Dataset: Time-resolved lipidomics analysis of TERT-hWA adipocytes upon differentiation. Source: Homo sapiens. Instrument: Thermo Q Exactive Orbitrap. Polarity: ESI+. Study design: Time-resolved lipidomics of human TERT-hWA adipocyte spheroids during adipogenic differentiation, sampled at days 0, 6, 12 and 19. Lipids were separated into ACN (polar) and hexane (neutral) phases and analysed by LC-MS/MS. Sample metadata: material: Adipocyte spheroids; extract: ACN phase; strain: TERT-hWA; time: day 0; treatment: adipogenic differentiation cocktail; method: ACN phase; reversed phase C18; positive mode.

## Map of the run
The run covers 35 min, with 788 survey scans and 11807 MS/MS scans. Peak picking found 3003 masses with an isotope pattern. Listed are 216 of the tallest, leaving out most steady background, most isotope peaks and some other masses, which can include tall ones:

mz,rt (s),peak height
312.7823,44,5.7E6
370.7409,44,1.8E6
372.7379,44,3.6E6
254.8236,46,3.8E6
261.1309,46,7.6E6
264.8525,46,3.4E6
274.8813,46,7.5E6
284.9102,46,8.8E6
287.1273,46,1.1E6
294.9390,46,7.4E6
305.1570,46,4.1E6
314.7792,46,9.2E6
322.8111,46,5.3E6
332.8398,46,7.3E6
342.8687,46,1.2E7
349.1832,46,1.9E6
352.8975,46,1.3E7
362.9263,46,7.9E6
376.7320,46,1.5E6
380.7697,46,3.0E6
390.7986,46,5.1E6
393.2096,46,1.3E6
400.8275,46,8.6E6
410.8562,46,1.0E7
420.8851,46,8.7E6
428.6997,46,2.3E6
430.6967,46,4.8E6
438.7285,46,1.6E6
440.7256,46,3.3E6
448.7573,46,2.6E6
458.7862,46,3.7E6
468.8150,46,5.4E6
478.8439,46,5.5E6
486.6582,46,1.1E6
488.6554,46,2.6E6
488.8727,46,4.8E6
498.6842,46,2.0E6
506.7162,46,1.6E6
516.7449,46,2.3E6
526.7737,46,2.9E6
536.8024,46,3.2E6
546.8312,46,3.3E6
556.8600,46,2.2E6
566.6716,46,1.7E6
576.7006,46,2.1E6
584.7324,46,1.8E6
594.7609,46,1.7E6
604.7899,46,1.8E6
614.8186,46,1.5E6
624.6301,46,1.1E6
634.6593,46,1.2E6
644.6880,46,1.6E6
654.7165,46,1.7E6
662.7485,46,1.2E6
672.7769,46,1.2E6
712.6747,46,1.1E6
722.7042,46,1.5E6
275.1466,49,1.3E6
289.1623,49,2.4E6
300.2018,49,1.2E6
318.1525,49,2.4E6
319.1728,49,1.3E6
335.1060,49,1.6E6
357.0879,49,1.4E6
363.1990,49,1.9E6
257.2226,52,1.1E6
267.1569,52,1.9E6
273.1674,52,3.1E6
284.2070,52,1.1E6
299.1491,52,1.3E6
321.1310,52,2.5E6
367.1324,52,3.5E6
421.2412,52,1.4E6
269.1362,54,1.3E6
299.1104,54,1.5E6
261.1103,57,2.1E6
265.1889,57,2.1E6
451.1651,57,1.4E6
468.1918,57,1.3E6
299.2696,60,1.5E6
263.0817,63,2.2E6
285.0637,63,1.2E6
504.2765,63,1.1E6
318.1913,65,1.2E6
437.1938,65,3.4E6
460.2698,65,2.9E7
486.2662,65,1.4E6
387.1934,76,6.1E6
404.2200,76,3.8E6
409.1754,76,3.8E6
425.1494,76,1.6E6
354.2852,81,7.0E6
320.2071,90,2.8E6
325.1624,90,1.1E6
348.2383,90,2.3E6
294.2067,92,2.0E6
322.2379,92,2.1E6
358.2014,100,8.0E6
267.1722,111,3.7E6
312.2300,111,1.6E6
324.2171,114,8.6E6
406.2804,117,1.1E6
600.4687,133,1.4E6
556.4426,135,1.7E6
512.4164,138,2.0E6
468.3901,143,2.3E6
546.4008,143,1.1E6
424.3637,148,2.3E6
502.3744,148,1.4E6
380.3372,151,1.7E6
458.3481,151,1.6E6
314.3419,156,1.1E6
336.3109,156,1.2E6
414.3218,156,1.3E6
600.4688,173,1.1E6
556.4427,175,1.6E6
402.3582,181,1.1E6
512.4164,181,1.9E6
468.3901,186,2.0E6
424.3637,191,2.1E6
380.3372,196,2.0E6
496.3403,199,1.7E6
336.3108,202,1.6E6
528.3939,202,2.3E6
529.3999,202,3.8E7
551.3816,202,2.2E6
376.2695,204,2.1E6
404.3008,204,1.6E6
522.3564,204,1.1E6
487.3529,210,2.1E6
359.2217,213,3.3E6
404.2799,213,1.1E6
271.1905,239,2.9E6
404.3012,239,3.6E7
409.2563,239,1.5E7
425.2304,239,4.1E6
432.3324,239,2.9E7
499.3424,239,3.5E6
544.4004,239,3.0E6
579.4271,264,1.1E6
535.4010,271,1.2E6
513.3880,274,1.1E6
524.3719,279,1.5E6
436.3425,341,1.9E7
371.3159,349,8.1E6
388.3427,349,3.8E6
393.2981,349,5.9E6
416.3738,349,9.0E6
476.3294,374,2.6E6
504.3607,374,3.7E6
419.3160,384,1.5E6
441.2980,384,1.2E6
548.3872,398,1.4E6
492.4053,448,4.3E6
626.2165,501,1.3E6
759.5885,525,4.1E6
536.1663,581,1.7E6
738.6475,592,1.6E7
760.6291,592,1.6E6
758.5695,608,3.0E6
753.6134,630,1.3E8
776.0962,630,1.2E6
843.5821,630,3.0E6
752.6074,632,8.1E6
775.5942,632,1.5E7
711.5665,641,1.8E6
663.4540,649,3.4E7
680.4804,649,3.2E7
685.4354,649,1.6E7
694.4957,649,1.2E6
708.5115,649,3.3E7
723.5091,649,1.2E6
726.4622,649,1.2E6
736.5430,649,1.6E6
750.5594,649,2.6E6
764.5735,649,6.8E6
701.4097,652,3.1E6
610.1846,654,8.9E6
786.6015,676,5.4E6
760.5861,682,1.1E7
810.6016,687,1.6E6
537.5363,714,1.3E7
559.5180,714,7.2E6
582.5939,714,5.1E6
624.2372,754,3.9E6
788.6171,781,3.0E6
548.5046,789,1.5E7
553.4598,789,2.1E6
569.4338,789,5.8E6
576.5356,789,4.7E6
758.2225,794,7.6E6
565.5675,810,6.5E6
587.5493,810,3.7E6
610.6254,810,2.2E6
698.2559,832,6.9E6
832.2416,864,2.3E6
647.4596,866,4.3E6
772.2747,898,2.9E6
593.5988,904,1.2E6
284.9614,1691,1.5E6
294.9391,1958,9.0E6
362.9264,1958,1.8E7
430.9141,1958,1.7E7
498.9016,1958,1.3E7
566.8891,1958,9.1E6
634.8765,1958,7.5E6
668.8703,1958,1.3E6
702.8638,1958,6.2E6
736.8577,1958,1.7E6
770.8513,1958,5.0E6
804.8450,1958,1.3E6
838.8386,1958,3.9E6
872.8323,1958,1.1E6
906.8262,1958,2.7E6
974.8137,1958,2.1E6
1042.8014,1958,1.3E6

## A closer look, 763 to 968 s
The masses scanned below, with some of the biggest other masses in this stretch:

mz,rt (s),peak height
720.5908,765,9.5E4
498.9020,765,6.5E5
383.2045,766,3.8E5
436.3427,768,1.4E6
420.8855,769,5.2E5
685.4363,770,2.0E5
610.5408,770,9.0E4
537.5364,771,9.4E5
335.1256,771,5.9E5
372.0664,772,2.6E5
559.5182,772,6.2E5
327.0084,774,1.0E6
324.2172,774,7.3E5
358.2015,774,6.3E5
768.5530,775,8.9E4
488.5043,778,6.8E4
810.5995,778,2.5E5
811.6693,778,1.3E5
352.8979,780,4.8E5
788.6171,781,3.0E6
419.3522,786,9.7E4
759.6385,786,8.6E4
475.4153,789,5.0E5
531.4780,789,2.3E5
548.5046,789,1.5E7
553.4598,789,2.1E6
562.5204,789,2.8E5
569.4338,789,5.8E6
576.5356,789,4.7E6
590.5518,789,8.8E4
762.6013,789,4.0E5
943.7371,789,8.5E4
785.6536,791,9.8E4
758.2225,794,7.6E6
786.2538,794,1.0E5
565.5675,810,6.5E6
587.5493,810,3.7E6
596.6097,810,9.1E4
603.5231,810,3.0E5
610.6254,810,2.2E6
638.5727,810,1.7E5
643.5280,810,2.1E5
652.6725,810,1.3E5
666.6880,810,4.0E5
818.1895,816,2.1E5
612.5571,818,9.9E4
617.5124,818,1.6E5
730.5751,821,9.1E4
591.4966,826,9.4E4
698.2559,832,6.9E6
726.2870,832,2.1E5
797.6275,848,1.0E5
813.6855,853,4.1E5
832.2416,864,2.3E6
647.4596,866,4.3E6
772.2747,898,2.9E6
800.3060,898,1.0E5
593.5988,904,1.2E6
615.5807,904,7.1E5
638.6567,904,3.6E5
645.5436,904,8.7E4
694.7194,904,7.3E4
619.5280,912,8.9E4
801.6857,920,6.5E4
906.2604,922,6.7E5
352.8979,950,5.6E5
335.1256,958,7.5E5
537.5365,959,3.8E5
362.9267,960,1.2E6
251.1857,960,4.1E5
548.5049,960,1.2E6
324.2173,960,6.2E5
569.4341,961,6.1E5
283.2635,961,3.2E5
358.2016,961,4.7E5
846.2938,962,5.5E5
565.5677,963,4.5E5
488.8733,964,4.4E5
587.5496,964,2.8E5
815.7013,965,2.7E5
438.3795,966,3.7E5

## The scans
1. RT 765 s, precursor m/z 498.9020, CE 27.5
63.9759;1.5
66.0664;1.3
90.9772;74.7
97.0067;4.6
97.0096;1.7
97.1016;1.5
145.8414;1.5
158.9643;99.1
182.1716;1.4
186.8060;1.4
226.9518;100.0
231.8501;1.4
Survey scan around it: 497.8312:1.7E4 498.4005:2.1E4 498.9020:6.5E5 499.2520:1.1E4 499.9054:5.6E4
Reads as salt cluster ion.

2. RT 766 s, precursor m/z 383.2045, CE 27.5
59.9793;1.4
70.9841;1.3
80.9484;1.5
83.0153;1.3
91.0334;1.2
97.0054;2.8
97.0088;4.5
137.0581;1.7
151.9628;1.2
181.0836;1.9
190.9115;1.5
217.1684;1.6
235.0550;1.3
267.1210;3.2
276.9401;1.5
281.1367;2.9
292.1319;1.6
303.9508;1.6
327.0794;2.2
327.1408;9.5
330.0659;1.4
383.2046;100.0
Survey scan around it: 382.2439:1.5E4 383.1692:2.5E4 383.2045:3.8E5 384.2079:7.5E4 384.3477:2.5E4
Best ion formula, uncertain: C18H32NaO7+.

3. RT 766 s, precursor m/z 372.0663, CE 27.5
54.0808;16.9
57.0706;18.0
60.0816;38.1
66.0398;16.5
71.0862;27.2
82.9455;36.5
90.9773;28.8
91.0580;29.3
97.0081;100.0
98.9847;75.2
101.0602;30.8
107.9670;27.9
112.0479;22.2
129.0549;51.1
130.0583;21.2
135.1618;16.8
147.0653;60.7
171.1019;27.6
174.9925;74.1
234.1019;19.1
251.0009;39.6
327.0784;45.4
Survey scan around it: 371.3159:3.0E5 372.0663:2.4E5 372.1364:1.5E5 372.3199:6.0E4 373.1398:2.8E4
By mass alone: 171.1019 C9H15O3+, 147.0653 C6H11O4+, 129.0549 C6H9O3+, 101.0602 C5H9O2+, 71.0862 C5H11+. The spectrum may be mixed.

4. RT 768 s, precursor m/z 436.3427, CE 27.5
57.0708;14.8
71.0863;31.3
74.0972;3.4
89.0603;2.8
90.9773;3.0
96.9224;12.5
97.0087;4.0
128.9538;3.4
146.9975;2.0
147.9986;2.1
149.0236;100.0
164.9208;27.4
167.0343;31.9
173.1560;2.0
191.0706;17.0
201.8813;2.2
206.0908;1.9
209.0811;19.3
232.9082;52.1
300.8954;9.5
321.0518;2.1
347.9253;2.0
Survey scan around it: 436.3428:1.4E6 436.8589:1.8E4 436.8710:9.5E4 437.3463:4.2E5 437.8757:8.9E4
[M+NH4]+ of C26H42O4; a weak lead is Diisononyl phthalate, CC(C)CCCCCCOC(=O)c1ccccc1C(=O)OCCCCCCC(C)C or something close to it. Likely class: Benzene and substituted derivatives.
Peaks:
- 209.0811 C11H13O4+
- 191.0706 C11H11O3+
- 167.0343 C8H7O4+
- 149.0236 C8H5O3+
- 71.0863 C5H11+
- 57.0708 C4H9+
Chance of each structure for C26H42O4 [M+NH4]+:
- Diisononyl phthalate, CC(C)CCCCCCOC(=O)c1ccccc1C(=O)OCCCCCCC(C)C, p=27%
- 3-O-pentadecyl 1-O-propyl benzene-1,3-dicarboxylate, CCCCCCCCCCCCCCCOC(=O)c1cccc(C(=O)OCCC)c1, p=3%
- Dinonyl phthalate, CCCCCCCCCOC(=O)c1ccccc1C(=O)OCCCCCCCCC, p=3%
- Octyl decyl phthalate, CCCCCCCCCCOC(=O)c1ccccc1C(=O)OCCCCCCCC, p=3%
- other, p=64%

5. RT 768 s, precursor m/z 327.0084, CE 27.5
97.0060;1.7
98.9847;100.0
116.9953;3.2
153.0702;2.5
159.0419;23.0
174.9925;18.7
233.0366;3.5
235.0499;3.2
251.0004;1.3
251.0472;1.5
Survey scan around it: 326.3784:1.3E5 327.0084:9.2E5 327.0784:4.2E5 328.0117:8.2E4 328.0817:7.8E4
Best ion formula, uncertain: C9H19Cl3O4P+.

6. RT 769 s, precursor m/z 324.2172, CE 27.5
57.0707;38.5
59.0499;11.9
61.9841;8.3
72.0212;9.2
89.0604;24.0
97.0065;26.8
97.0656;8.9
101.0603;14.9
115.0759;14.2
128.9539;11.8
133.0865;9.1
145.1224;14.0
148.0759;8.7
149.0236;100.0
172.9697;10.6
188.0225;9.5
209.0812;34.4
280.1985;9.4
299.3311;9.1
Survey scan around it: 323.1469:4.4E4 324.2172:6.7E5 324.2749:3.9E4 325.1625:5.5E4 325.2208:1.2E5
C18H30NO4+; most likely C18H26O4 as [M+NH4]+. No structure assigned.
Peaks:
- 209.0812 C11H13O4+ (C7H17N lost)
- 149.0236 C8H5O3+
- 145.1224 C8H17O2+ (C10H13NO2 lost)
- 115.0759 C6H11O2+
- 101.0603 C5H9O2+
- 97.0656 C6H9O+
- 59.0499 C3H7O+
- 57.0707 C4H9+
Chance of each structure for C18H26O4 [M+NH4]+:
- 2-O-heptyl 1-O-propyl benzene-1,2-dicarboxylate, CCCCCCCOC(=O)c1ccccc1C(=O)OCCC, p=16%
- CCCOC(=O)c1ccccc1C(=O)OC(C(C)C)C(C)C, p=6%
- 4-O-heptyl 1-O-propyl benzene-1,4-dicarboxylate, CCCCCCCOC(=O)c1ccc(C(=O)OCCC)cc1, p=5%
- 3-O-heptyl 1-O-propyl benzene-1,3-dicarboxylate, CCCCCCCOC(=O)c1cccc(C(=O)OCCC)c1, p=3%
- other, p=70%

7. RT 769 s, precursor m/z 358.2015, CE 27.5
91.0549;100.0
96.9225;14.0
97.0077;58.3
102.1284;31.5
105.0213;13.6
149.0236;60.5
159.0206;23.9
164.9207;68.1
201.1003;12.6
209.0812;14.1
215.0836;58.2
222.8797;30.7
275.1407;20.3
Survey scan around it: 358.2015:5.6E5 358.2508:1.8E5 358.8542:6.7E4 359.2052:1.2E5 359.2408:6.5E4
Best ion formula, uncertain: C21H28NO4+. This scan alone may not settle the call.

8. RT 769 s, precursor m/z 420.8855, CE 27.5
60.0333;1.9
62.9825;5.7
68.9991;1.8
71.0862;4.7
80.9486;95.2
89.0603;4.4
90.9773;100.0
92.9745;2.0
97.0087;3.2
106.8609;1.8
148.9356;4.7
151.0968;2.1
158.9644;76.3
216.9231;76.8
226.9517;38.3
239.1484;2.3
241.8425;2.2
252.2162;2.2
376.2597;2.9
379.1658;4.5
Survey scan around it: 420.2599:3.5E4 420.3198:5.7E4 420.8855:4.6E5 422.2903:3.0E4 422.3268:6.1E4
Reads as inorganic or metal-containing ion.

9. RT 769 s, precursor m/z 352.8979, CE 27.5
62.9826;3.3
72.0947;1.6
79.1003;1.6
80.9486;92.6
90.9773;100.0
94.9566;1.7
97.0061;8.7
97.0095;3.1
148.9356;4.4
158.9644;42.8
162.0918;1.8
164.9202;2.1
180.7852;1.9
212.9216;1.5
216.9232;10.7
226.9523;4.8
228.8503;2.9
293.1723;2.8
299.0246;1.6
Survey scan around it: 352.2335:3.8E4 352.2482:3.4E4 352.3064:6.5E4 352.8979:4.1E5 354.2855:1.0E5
Reads as inorganic or metal-containing ion.

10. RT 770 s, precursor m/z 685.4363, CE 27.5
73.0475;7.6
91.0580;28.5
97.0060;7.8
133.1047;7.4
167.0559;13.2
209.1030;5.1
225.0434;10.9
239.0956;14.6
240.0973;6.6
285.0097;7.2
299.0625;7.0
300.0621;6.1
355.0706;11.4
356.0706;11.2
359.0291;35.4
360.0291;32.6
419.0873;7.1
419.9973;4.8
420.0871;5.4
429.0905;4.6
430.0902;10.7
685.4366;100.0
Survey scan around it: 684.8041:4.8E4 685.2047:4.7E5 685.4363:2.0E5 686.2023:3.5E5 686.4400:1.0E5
Composition C42H63NaO4P+; not identified further. Another ion of the same compound would help confirm this. The spectrum may be mixed.

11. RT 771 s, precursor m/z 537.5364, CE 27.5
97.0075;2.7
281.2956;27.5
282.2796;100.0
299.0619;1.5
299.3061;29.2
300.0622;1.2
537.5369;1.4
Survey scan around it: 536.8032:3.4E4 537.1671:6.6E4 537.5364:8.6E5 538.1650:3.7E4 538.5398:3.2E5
Likely N-[2-(hexadecanoylamino)ethyl]hexadecanamide, CCCCCCCCCCCCCCCC(=O)NCCNC(=O)CCCCCCCCCCCCCCC or a close isomer (C34H68N2O2, [M+H]+). Likely class: Fatty Acyls.
Peaks:
- 537.5369 precursor
- 299.3061 C18H39N2O+
- 282.2796 C18H36NO+
- 281.2956 C18H37N2+

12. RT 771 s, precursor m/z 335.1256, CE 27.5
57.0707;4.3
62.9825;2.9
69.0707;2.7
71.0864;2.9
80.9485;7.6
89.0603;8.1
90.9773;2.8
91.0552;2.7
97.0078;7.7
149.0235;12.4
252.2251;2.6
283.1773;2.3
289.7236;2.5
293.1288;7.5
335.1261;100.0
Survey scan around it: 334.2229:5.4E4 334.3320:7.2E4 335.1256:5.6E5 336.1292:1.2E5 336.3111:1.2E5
Composition C19H20NaO4+; not identified further. Another ion of the same compound would help confirm this.

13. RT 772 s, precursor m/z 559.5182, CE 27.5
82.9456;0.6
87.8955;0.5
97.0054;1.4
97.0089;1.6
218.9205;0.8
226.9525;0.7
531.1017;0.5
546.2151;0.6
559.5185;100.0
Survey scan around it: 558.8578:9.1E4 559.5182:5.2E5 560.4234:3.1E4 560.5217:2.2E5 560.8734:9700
Composition C34H68N2NaO2+; not identified further. Another ion of the same compound would help confirm this.

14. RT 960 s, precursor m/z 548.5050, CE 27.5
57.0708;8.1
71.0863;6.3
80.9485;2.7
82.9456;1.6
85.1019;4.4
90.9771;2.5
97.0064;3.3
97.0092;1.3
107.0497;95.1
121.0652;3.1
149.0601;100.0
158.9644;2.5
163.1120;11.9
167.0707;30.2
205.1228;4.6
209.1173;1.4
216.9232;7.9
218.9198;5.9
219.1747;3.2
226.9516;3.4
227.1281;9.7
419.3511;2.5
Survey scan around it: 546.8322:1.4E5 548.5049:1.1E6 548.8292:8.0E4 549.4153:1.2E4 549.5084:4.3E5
Likely Irganox 1076, CCCCCCCCCCCCCCCCCCOC(=O)CCc1cc(C(C)(C)C)c(O)c(C(C)(C)C)c1 or a close isomer (C35H62O3, [M+NH4]+). Likely class: Fatty Acyls.
Peaks:
- 205.1228 C13H17O2+
- 167.0707 C9H11O3+
- 163.1120 C11H15O+
- 149.0601 C9H9O2+
- 107.0497 C7H7O+
- 85.1019 C6H13+
- 71.0863 C5H11+
- 57.0708 C4H9+

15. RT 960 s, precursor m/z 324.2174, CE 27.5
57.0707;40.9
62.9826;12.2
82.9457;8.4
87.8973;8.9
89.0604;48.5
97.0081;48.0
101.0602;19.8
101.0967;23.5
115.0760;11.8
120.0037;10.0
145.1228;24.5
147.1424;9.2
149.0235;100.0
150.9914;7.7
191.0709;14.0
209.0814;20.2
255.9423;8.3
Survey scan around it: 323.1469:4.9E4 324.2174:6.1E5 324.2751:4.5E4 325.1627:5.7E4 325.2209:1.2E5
C18H30NO4+; most likely C18H26O4 as [M+NH4]+. No structure assigned. Likely class: Benzene and substituted derivatives.
Peaks:
- 209.0814 C11H13O4+ (C7H17N lost)
- 149.0235 C8H5O3+
- 145.1228 C8H17O2+ (C10H13NO2 lost)
- 115.0760 C6H11O2+
- 101.0967 C6H13O+
- 101.0602 C5H9O2+
- 57.0707 C4H9+
Chance of each structure for C18H26O4 [M+NH4]+:
- 2-O-heptyl 1-O-propyl benzene-1,2-dicarboxylate, CCCCCCCOC(=O)c1ccccc1C(=O)OCCC, p=16%
- CCCOC(=O)c1ccccc1C(=O)OC(C(C)C)C(C)C, p=6%
- 4-O-heptyl 1-O-propyl benzene-1,4-dicarboxylate, CCCCCCCOC(=O)c1ccc(C(=O)OCCC)cc1, p=5%
- 3-O-heptyl 1-O-propyl benzene-1,3-dicarboxylate, CCCCCCCOC(=O)c1cccc(C(=O)OCCC)c1, p=3%
- other, p=70%

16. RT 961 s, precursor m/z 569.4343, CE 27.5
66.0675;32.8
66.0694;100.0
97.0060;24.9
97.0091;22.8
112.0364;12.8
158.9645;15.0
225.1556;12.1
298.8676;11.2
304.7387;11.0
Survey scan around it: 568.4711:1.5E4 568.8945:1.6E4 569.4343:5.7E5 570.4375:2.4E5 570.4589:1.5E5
Composition C35H62KO3+; not identified further. Another ion of the same compound would help confirm this. Much of the strong signal is not assigned to this ion.

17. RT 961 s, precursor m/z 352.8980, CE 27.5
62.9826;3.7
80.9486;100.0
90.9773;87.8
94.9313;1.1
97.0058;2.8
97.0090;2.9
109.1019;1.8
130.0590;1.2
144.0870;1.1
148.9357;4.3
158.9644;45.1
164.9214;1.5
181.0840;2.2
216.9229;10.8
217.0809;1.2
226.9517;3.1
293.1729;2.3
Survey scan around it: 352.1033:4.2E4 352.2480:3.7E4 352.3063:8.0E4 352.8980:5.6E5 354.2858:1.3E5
Reads as inorganic or metal-containing ion.

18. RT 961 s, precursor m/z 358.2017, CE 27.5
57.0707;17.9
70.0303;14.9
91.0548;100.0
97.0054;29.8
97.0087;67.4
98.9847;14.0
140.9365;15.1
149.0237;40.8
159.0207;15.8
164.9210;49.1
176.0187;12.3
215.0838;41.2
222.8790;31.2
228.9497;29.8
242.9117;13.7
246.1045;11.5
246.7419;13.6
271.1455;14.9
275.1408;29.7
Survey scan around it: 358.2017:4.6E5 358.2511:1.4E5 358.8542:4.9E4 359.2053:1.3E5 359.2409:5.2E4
Best ion formula, uncertain: C21H28NO4+. This scan alone may not settle the call. Much of the strong signal is not assigned to this ion.

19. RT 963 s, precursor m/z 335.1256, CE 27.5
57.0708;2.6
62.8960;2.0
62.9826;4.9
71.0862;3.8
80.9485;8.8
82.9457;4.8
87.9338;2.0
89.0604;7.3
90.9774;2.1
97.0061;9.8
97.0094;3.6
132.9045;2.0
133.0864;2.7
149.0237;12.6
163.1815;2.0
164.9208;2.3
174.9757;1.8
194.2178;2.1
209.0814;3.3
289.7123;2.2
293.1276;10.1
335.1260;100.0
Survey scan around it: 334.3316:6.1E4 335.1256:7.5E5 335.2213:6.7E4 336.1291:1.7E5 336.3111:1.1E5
Composition C19H20NaO4+; not identified further. Another ion of the same compound would help confirm this.

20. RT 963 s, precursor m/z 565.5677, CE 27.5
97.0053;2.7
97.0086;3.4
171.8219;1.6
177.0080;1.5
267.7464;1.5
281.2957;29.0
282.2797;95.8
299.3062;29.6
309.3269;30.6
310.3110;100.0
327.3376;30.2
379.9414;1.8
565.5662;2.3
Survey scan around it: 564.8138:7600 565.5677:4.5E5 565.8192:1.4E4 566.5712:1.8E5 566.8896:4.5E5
Likely N-[2-(hexadecanoylamino)ethyl]octadecanamide, CCCCCCCCCCCCCCCCCC(=O)NCCNC(=O)CCCCCCCCCCCCCCC or a close isomer (C36H72N2O2, [M+H]+). Likely class: Fatty Acyls.
Peaks:
- 565.5662 precursor
- 327.3376 C20H43N2O+
- 310.3110 C20H40NO+
- 309.3269 C20H41N2+
- 299.3062 C18H39N2O+
- 282.2797 C18H36NO+
- 281.2957 C18H37N2+

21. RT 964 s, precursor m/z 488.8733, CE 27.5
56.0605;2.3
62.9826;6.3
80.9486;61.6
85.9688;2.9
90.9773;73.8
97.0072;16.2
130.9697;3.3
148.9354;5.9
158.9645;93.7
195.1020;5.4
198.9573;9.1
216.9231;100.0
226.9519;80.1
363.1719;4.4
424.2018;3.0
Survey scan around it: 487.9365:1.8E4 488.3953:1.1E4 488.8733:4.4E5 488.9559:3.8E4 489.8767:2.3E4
Reads as inorganic or metal-containing ion.

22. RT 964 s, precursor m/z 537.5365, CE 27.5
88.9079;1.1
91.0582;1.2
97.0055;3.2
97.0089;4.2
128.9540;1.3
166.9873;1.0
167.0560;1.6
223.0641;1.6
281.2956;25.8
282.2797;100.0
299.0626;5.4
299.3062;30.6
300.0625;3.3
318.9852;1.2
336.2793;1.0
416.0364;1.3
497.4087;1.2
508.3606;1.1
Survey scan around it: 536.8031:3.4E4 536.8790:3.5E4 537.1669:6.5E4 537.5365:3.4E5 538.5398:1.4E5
Likely N-[2-(hexadecanoylamino)ethyl]hexadecanamide, CCCCCCCCCCCCCCCC(=O)NCCNC(=O)CCCCCCCCCCCCCCC or a close isomer (C34H68N2O2, [M+H]+). Likely class: Fatty Acyls.
Peaks:
- 299.3062 C18H39N2O+
- 282.2797 C18H36NO+
- 281.2956 C18H37N2+

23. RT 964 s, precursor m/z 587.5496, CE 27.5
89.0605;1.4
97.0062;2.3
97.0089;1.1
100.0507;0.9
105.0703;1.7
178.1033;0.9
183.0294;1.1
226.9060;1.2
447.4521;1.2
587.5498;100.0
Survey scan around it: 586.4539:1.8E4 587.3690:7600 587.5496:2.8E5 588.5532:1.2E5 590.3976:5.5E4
Composition C36H72N2NaO2+; not identified further. Another ion of the same compound would help confirm this.

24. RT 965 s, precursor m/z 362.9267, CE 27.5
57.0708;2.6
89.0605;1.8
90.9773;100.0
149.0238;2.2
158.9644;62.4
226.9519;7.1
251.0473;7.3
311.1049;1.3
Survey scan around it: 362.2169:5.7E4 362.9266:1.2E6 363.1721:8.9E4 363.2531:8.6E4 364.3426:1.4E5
Reads as salt cluster ion.

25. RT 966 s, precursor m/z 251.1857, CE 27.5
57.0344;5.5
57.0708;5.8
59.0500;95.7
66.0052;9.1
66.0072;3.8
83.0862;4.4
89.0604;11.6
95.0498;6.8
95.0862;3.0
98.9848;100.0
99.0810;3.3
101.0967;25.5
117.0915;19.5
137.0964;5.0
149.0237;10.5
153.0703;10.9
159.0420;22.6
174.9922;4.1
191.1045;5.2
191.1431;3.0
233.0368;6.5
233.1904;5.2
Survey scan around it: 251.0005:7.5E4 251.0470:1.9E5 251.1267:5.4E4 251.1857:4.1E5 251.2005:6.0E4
C12H27O5+; most likely C12H26O5 as [M+H]+. No structure assigned. The spectrum may be mixed.
Peaks:
- 137.0964 C9H13O+
- 117.0915 C6H13O2+ (C6H14O3 lost)
- 101.0967 C6H13O+ (C6H14O4 lost)
- 95.0498 C6H7O+
- 89.0604 C4H9O2+ (C8H18O3 lost)
- 83.0862 C6H11+
- 59.0500 C3H7O+ (C9H20O4 lost)
- 57.0708 C4H9+ (C8H18O5 lost)
- 57.0344 C3H5O+
Chance of each structure for C12H26O5 [M+H]+:
- Tetrapropylene glycol, CC(O)COC(C)COC(C)COC(C)CO, p=31%
- 1-[2-[2-(2-hydroxypropoxy)propoxy]propoxy]propan-2-ol, CC(O)COCC(C)OCC(C)OCC(C)O, p=6%
- 3-[3-[3-(3-hydroxypropoxy)propoxy]propoxy]propan-1-ol, OCCCOCCCOCCCOCCCO, p=5%
- CC(O)COC(C)COCC(C)OCC(C)O, p=3%
- other, p=55%

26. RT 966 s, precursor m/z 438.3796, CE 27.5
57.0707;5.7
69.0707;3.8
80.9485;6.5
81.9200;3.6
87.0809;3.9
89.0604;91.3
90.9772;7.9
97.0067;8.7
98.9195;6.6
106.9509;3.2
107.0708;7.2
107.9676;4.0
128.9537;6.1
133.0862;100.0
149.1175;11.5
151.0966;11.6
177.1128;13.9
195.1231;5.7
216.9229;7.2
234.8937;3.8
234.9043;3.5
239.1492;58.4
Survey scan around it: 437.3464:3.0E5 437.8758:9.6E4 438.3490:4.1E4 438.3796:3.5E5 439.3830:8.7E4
C23H52NO6+; most likely C23H48O6 as [M+NH4]+. No structure assigned.
Peaks:
- 239.1492 C10H23O6+ (C13H29N lost)
- 195.1231 C8H19O5+
- 151.0966 C6H15O4+
- 149.1175 C7H17O3+
- 107.0708 C4H11O3+
- 57.0707 C4H9+
Chance of each structure for C23H48O6 [M+NH4]+:
- 2-[2-[2-[2-(2-tridecoxyethoxy)ethoxy]ethoxy]ethoxy]ethanol, CCCCCCCCCCCCCOCCOCCOCCOCCOCCO, p=13%
- CCCCCCCCCCCC(C)OCCOCCOCCOCCOCCO (in silico), p=8%
- CCCCCCCC(CCCCC)OCCOCCOCCOCCOCCO, p=3%
- other, p=76%

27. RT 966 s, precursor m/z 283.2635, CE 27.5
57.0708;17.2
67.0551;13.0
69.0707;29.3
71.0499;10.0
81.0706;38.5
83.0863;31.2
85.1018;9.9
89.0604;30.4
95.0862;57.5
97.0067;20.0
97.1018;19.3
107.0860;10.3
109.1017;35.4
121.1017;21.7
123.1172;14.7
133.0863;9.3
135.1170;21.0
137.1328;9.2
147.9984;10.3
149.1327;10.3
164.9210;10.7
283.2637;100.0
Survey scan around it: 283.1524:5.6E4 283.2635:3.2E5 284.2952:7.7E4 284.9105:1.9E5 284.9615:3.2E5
C18H35O2+; most likely C18H34O2 as [M+H]+. No structure assigned.
Peaks:
- 283.2637 precursor
- 149.1327 C11H17+
- 137.1328 C10H17+ (C8H18O2 lost)
- 135.1170 C10H15+
- 123.1172 C9H15+ (C9H20O2 lost)
- 121.1017 C9H13+
- 109.1017 C8H13+ (C10H22O2 lost)
- 107.0860 C8H11+
- 97.1018 C7H13+ (C11H22O2 lost)
- 95.0862 C7H11+ (C11H24O2 lost)
- 85.1018 C6H13+ (C12H22O2 lost)
- 83.0863 C6H11+
- 81.0706 C6H9+
- 71.0499 C4H7O+
- 69.0707 C5H9+
- 67.0551 C5H7+
- 57.0708 C4H9+

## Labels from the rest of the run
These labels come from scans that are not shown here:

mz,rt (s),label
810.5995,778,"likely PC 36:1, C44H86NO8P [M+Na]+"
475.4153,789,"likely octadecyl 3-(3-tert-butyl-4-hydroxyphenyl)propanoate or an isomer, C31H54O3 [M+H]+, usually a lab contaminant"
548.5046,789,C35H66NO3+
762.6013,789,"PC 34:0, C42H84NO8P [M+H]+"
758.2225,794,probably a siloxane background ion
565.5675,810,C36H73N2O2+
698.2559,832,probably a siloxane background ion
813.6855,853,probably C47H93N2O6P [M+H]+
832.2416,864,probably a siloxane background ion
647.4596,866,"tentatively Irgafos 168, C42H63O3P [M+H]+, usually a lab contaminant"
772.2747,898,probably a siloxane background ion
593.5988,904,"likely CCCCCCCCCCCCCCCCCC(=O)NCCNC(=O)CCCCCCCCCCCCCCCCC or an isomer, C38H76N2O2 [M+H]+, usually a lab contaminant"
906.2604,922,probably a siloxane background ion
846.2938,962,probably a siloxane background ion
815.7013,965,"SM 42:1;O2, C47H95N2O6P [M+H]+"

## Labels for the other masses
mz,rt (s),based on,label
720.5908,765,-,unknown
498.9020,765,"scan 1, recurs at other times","probably a salt cluster ion (perhaps background, or a peak's tail)"
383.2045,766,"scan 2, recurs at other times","tentatively C18H32NaO7+ (perhaps background, or a peak's tail)"
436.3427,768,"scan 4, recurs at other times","tentatively Diisononyl phthalate or an isomer, C26H42O4 [M+NH4]+, usually a lab contaminant (perhaps background, or a peak's tail)"
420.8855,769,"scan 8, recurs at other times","probably an inorganic or metal-containing ion (perhaps background, or a peak's tail)"
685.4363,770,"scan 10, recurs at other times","probably C42H63NaO4P+ (the spectrum may be mixed) (perhaps background, or a peak's tail)"
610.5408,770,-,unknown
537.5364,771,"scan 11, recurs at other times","likely N-[2-(hexadecanoylamino)ethyl]hexadecanamide or an isomer, C34H68N2O2 [M+H]+, usually a lab contaminant (perhaps background, or a peak's tail)"
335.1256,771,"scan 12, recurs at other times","probably C19H20NaO4+ (perhaps background, or a peak's tail)"
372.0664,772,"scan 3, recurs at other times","unknown (perhaps background, or a peak's tail)"
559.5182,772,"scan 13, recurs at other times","probably C34H68N2NaO2+ (perhaps background, or a peak's tail)"
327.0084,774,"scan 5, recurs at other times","tentatively C9H19Cl3O4P+ (perhaps background, or a peak's tail)"
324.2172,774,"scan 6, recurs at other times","probably C18H26O4 [M+NH4]+ (perhaps background, or a peak's tail)"
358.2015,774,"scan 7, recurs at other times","tentatively C21H28NO4+ (perhaps background, or a peak's tail)"
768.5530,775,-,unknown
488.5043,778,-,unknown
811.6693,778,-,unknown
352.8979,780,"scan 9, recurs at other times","probably an inorganic or metal-containing ion (perhaps background, or a peak's tail)"
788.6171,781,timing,probably [M+H]+ of the molecule that gives 810.5995 (likely PC 36:1)
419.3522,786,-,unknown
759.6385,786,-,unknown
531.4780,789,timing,probably [M+H]+ of the molecule that gives 548.5046 (C35H62O3)
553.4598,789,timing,probably [M+Na]+ of the molecule that gives 548.5046 (C35H62O3)
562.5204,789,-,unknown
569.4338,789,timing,probably [M+K]+ of the molecule that gives 548.5046 (C35H62O3)
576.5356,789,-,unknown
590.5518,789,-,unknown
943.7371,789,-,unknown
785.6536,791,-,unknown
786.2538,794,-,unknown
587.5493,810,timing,probably [M+Na]+ of the molecule that gives 565.5675 (C36H72N2O2)
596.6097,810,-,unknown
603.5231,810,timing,probably [M+K]+ of the molecule that gives 565.5675 (C36H72N2O2)
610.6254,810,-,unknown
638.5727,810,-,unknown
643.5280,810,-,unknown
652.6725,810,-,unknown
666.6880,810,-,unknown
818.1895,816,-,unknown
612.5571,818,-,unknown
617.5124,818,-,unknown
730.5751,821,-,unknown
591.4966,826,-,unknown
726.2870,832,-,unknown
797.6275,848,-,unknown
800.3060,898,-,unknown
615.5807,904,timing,"probably [M+Na]+ of the molecule that gives 593.5988 (C38H76N2O2), usually a lab contaminant"
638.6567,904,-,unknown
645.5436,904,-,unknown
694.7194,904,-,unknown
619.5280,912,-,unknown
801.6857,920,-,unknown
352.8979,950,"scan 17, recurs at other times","probably an inorganic or metal-containing ion (perhaps background, or a peak's tail)"
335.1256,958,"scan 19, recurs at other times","probably C19H20NaO4+ (perhaps background, or a peak's tail)"
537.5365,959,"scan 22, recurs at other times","likely N-[2-(hexadecanoylamino)ethyl]hexadecanamide or an isomer, C34H68N2O2 [M+H]+, usually a lab contaminant (perhaps background, or a peak's tail)"
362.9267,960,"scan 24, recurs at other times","probably a salt cluster ion (perhaps background, or a peak's tail)"
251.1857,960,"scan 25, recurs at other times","probably C12H26O5 [M+H]+ (the spectrum may be mixed) (perhaps background, or a peak's tail)"
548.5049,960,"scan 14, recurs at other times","likely Irganox 1076 or an isomer, C35H62O3 [M+NH4]+, usually a lab contaminant (perhaps background, or a peak's tail)"
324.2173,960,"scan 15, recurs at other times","probably C18H26O4 [M+NH4]+ (perhaps background, or a peak's tail)"
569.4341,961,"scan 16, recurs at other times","probably C35H62KO3+ (the spectrum may be mixed) (perhaps background, or a peak's tail)"
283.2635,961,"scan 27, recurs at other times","probably C18H34O2 [M+H]+ (perhaps background, or a peak's tail)"
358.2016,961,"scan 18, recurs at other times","tentatively C21H28NO4+ (the spectrum may be mixed) (perhaps background, or a peak's tail)"
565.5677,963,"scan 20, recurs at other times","likely N-[2-(hexadecanoylamino)ethyl]octadecanamide or an isomer, C36H72N2O2 [M+H]+, usually a lab contaminant (perhaps background, or a peak's tail)"
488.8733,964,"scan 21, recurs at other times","probably an inorganic or metal-containing ion (perhaps background, or a peak's tail)"
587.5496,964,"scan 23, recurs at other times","probably C36H72N2NaO2+ (perhaps background, or a peak's tail)"
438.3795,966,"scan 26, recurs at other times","probably C23H48O6 [M+NH4]+ (perhaps background, or a peak's tail)"

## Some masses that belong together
- At 778 s, 2 masses probably come from one molecule, likely PC 36:1 (C44H86NO8P): 810.5995 [M+Na]+ and 788.6171 [M+H]+.
- At 789 s, 4 masses probably come from one molecule, C35H62O3: 548.5046 [M+NH4]+, 531.4780 [M+H]+, 553.4598 [M+Na]+ and 569.4338 [M+K]+.
- At 810 s, 3 masses probably come from one molecule, C36H72N2O2: 565.5675 [M+H]+, 587.5493 [M+Na]+ and 603.5231 [M+K]+.
- At 904 s, 2 masses probably come from one molecule, likely CCCCCCCCCCCCCCCCCC(=O)NCCNC(=O)CCCCCCCCCCCCCCCCC or an isomer (C38H76N2O2), usually a lab contaminant: 593.5988 [M+H]+ and 615.5807 [M+Na]+.